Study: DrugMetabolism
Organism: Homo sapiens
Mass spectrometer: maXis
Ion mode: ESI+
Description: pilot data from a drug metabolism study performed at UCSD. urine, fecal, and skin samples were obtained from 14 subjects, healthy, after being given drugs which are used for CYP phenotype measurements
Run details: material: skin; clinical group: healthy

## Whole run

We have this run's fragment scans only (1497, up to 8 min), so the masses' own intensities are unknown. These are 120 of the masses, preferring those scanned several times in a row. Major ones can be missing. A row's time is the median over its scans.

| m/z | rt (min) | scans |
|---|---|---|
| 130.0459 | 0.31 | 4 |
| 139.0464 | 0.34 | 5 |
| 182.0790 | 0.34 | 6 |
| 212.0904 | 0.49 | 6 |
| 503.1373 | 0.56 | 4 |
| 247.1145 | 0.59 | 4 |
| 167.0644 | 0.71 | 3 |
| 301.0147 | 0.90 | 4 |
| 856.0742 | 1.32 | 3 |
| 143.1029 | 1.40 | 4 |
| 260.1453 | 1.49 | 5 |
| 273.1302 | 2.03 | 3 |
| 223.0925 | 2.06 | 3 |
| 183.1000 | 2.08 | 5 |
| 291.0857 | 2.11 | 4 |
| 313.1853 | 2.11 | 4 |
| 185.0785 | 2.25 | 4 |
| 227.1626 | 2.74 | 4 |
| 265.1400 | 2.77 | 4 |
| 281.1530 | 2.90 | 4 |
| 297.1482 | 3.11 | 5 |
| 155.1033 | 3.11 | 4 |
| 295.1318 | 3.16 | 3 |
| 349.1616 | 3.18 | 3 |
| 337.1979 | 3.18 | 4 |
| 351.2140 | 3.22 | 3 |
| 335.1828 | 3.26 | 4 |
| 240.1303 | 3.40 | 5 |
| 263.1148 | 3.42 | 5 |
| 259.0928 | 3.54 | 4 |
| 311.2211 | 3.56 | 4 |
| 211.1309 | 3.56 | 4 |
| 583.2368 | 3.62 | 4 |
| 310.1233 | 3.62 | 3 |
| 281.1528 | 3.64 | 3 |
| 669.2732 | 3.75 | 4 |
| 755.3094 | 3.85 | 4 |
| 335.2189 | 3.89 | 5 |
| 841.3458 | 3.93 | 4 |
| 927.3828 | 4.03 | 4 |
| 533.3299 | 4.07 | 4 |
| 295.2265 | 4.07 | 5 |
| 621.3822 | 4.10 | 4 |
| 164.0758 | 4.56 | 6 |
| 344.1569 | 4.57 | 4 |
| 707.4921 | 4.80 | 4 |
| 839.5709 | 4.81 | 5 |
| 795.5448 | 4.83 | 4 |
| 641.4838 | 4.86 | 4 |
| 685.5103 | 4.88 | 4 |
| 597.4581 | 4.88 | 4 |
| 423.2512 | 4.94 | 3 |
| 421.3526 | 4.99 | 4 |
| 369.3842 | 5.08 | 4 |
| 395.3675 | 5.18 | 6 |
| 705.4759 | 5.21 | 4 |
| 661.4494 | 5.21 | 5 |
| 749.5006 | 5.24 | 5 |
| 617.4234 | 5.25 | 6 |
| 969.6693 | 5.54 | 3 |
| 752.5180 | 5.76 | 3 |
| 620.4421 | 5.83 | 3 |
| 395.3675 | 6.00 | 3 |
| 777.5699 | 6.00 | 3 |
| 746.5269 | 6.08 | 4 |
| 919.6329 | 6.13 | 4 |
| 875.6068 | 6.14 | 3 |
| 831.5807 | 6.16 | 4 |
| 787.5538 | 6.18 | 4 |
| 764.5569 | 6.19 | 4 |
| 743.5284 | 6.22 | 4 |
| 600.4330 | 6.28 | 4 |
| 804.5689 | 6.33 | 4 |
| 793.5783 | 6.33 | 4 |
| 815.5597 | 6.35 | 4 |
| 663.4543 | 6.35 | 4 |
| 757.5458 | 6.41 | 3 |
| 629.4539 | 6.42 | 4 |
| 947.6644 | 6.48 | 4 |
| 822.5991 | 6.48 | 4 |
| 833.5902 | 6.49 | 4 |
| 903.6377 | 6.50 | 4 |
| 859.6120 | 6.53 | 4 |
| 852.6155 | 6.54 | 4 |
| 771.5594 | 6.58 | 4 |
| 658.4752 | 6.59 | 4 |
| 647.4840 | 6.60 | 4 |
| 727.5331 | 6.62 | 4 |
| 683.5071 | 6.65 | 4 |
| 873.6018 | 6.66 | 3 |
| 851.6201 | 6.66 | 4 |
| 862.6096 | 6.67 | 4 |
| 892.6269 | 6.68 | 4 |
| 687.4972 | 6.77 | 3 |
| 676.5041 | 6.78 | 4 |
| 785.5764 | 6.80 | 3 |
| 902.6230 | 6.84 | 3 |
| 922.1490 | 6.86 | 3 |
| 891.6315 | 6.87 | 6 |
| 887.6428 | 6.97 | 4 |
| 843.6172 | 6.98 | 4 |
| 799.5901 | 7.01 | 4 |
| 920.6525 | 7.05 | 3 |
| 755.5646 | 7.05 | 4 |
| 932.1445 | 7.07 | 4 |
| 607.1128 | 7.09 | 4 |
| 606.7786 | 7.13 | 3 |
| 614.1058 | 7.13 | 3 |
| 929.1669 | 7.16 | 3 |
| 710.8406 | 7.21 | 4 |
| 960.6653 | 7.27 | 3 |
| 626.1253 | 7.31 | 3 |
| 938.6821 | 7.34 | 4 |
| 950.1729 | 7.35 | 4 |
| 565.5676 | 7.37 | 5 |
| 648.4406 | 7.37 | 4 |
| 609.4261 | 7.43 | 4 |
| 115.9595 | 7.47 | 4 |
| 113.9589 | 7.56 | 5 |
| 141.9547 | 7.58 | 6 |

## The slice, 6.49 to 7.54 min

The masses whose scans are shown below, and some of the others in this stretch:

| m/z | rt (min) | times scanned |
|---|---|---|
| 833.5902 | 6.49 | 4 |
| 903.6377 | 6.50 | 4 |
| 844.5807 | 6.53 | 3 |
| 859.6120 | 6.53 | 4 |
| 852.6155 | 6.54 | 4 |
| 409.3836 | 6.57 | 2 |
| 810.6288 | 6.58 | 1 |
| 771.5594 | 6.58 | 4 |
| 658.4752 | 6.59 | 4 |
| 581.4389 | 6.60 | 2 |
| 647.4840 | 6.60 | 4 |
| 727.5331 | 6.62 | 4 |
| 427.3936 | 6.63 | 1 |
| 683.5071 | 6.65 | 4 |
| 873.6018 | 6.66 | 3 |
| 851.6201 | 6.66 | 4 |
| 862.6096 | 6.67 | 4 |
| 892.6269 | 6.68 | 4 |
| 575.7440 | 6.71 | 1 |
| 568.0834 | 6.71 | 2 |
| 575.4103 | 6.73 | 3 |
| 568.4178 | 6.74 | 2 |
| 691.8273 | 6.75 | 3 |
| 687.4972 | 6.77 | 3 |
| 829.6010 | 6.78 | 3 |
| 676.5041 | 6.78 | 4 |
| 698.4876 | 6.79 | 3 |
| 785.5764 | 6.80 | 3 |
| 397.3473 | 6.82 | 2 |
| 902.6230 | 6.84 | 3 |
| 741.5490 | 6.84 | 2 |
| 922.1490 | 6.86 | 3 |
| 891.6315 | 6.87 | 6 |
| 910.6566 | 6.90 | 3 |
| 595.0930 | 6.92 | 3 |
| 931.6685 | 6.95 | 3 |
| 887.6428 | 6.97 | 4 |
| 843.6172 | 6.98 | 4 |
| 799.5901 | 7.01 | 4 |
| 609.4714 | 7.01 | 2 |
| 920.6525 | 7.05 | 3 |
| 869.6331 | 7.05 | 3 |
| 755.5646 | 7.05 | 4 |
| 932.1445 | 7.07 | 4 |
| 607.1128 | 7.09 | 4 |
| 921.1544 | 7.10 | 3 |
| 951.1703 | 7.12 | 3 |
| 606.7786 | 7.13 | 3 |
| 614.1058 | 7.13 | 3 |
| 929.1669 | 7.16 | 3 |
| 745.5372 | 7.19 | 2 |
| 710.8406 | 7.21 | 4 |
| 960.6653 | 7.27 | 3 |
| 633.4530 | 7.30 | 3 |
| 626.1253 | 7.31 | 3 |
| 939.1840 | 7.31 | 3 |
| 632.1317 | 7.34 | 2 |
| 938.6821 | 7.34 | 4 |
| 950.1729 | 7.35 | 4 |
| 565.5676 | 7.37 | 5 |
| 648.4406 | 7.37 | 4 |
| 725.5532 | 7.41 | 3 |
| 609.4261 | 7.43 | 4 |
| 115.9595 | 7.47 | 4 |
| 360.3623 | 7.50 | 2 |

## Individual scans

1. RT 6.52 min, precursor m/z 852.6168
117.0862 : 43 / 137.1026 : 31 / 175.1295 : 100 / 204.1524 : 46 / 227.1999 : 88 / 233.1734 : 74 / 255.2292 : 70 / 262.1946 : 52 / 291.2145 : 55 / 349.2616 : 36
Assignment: No formula scored well. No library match.

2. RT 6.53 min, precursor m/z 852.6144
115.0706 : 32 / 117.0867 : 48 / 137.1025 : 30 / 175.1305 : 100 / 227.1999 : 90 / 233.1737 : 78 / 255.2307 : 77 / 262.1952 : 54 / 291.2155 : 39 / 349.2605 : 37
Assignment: Ion formula probably C48H87NO9P+. This ion alone may not settle the call.
Assigned peaks: 175.1305: C9H19O3+; 227.1999: C14H27O2+; 233.1737: C12H25O4+; 255.2307: C16H31O2+; 291.2155: C15H31O5+

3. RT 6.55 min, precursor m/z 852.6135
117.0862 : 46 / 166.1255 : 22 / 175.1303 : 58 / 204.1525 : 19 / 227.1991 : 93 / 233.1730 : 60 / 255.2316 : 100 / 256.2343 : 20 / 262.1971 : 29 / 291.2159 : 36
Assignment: Ion formula probably C48H87NO9P+. This ion alone may not settle the call.
Assigned peaks: 175.1303: C9H19O3+; 227.1991: C14H27O2+; 233.1730: C12H25O4+; 255.2316: C16H31O2+; 291.2159: C15H31O5+

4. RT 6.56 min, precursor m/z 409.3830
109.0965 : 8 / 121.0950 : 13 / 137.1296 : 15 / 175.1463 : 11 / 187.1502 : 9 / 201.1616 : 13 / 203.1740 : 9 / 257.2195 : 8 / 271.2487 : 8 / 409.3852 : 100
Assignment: Composition C30H49+; not identified further. A better scan would help confirm this.

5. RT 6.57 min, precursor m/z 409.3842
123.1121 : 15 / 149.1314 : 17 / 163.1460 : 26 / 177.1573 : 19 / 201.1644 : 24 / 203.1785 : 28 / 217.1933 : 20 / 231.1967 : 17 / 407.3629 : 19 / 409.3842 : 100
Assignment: Ion formula probably C30H49+.

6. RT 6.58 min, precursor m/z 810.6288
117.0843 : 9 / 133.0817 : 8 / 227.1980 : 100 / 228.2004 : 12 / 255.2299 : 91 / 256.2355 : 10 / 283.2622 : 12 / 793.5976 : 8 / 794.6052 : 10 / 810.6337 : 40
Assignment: Ion formula probably C47H89NO7P+. A better scan would help confirm this.
Assigned peaks: 227.1980: C14H27O2+; 255.2299: C16H31O2+; 283.2622: C18H35O2+; 794.6052: C46H85NO7P+ (loss of CH4); 810.6337: C47H89NO7P+ (precursor)

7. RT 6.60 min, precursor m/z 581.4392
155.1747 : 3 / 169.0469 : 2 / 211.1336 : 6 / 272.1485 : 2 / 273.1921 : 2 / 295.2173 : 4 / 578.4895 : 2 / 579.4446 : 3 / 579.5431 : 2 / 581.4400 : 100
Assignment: No formula scored well. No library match.

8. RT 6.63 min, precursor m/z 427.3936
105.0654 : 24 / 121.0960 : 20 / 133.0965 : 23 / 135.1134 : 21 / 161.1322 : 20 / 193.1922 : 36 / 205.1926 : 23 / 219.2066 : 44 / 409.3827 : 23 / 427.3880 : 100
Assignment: Ion formula probably C30H51O+. Much of the strong signal is not assigned to this ion.

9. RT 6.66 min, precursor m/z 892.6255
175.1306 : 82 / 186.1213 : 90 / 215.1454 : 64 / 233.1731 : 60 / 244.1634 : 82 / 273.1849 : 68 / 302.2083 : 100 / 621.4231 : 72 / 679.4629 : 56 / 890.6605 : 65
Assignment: No formula scored well. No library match.

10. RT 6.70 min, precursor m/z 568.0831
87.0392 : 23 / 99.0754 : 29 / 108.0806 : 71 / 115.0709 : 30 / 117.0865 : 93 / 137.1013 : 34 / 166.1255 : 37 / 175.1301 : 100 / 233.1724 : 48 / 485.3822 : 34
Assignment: By mass alone: 108.0806 C7H10N+. No formula scored well. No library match.

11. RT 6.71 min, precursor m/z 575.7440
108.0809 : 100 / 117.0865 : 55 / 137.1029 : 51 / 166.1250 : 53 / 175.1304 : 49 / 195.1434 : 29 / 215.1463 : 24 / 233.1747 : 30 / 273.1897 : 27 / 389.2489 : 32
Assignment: By mass alone: 108.0809 C7H10N+. No formula scored well. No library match.

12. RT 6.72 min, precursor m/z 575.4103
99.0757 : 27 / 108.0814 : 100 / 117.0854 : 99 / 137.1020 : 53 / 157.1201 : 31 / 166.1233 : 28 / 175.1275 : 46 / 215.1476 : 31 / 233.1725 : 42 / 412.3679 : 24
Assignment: By mass alone: 166.1233 C10H16NO+, 108.0814 C7H10N+. No formula scored well. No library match.

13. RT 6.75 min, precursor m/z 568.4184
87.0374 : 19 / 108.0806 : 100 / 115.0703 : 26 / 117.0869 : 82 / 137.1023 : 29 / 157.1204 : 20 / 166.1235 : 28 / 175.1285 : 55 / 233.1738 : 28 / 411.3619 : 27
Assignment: By mass alone: 166.1235 C10H16NO+, 108.0806 C7H10N+. No formula scored well. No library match.

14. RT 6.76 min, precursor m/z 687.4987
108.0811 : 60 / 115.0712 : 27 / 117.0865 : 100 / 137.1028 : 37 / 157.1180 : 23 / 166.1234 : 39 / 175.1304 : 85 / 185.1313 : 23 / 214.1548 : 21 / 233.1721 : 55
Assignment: By mass alone: 166.1234 C10H16NO+, 108.0811 C7H10N+. No formula scored well. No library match.

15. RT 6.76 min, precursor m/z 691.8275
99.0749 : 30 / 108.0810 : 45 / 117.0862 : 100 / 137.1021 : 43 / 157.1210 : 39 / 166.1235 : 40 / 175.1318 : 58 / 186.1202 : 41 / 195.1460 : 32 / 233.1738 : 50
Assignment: By mass alone: 166.1235 C10H16NO+, 108.0810 C7H10N+. No formula scored well. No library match.

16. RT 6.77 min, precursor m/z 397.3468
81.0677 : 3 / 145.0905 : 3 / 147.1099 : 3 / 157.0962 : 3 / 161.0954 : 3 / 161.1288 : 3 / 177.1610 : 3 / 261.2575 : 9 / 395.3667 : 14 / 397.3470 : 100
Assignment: Ion formula probably C28H45O+. A better scan would help confirm this.

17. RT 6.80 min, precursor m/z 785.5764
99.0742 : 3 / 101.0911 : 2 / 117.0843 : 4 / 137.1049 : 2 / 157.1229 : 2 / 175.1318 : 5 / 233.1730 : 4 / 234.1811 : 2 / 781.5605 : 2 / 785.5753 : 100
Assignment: Ion formula probably C43H82N2O8P+. This ion alone may not settle the call.

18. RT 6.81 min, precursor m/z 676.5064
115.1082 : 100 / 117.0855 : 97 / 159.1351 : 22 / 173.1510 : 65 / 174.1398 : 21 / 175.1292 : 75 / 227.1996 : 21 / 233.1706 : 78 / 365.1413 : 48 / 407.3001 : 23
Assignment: No formula scored well. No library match.

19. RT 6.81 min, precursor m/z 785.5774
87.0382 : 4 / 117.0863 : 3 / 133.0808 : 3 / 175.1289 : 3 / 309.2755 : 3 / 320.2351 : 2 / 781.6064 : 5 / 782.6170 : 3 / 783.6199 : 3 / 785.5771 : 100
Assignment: Ion formula probably C43H82N2O8P+. This ion alone may not settle the call.

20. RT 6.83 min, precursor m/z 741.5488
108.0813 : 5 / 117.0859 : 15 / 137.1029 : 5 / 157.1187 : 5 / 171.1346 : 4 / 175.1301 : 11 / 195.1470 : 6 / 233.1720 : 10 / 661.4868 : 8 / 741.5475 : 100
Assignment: By mass alone: 108.0813 C7H10N+. No formula scored well. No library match.

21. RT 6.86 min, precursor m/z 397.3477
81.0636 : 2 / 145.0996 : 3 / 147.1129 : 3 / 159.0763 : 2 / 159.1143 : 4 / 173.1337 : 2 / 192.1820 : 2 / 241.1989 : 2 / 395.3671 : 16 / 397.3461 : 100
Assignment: Composition C28H45O+; not identified further. A better scan would help confirm this.

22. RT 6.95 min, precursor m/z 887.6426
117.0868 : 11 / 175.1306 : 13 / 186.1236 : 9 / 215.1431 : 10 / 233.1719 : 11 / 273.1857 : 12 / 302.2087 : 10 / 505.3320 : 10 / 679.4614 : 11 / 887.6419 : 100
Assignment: No formula scored well. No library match.

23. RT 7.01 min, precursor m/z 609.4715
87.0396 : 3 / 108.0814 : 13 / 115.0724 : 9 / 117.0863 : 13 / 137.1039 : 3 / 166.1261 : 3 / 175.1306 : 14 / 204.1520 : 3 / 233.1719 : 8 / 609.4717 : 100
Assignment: By mass alone: 108.0814 C7H10N+. No formula scored well. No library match.

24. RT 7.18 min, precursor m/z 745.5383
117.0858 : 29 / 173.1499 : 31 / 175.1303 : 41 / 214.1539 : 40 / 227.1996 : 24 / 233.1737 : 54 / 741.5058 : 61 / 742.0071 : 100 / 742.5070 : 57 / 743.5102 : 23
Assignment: No formula scored well. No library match.

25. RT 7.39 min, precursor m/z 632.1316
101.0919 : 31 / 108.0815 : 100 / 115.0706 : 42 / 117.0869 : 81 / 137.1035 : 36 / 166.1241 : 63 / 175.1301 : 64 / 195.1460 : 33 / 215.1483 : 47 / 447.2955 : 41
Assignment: By mass alone: 108.0815 C7H10N+. No formula scored well. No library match.

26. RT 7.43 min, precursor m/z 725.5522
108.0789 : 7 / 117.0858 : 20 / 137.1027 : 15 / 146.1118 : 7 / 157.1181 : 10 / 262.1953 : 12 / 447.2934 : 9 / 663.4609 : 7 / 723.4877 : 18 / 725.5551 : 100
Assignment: Ion formula probably C41H78N2O6P+. A better scan would help confirm this.

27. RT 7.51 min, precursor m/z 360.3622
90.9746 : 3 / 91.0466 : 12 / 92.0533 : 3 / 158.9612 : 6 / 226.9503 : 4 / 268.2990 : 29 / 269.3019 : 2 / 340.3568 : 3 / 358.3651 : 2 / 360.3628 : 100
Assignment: Tentatively Cetalkonium, CCCCCCCCCCCCCCCC[N+](C)(C)Cc1ccccc1 or a related isomer (C25H46N, [M]+). Class: Benzene and substituted derivatives.
Assigned peaks: 268.2990: C18H38N+ (loss of C7H8); 360.3628: C25H46N+ (precursor)

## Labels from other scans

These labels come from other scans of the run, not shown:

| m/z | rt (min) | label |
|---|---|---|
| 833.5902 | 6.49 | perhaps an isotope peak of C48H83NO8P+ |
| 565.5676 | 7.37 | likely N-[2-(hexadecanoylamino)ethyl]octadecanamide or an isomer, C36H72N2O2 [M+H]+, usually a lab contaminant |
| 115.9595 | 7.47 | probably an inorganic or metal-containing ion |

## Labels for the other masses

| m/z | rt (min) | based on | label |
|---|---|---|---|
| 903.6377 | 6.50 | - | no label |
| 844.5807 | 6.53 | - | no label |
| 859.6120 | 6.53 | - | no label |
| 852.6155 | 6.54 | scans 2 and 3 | tentatively C48H87NO9P+ |
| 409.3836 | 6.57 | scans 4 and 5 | probably C30H49+ |
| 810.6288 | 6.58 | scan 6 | tentatively C47H89NO7P+ |
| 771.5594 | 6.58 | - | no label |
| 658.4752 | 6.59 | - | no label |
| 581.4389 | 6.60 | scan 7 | no label |
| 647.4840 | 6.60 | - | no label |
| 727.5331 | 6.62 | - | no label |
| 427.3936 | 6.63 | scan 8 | tentatively C30H51O+ (the spectrum may be mixed) |
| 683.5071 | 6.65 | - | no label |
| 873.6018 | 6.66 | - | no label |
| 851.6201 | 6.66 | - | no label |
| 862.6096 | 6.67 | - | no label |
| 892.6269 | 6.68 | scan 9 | no label |
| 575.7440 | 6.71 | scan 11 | no label |
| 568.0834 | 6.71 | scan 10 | no label |
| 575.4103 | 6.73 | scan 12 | no label |
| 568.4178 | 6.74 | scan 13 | no label |
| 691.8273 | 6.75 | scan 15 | no label |
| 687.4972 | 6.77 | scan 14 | no label |
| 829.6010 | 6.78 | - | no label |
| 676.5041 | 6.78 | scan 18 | no label |
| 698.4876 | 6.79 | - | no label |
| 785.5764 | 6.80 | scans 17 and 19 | tentatively C43H82N2O8P+ |
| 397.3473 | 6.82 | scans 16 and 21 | tentatively C28H45O+ |
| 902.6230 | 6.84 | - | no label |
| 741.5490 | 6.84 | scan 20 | no label |
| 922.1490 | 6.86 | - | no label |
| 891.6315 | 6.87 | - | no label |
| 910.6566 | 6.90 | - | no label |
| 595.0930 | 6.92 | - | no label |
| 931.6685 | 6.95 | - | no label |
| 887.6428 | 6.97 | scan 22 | no label |
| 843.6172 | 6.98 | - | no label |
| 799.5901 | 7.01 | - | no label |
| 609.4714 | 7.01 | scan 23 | no label |
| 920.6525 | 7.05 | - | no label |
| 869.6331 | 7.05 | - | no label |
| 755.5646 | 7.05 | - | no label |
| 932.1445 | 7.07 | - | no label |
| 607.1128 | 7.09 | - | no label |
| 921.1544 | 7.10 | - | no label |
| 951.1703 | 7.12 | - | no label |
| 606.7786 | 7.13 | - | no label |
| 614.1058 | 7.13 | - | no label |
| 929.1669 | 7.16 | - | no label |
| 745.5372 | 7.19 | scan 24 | no label |
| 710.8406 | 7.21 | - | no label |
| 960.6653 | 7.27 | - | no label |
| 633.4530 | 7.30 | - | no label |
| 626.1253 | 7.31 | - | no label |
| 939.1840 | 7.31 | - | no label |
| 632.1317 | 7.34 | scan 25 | no label |
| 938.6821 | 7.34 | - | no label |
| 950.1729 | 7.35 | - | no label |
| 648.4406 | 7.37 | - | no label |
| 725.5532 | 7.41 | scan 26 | tentatively C41H78N2O6P+ |
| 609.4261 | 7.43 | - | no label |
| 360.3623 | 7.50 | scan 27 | tentatively Cetalkonium or an isomer, C25H46N [M]+, usually a lab contaminant |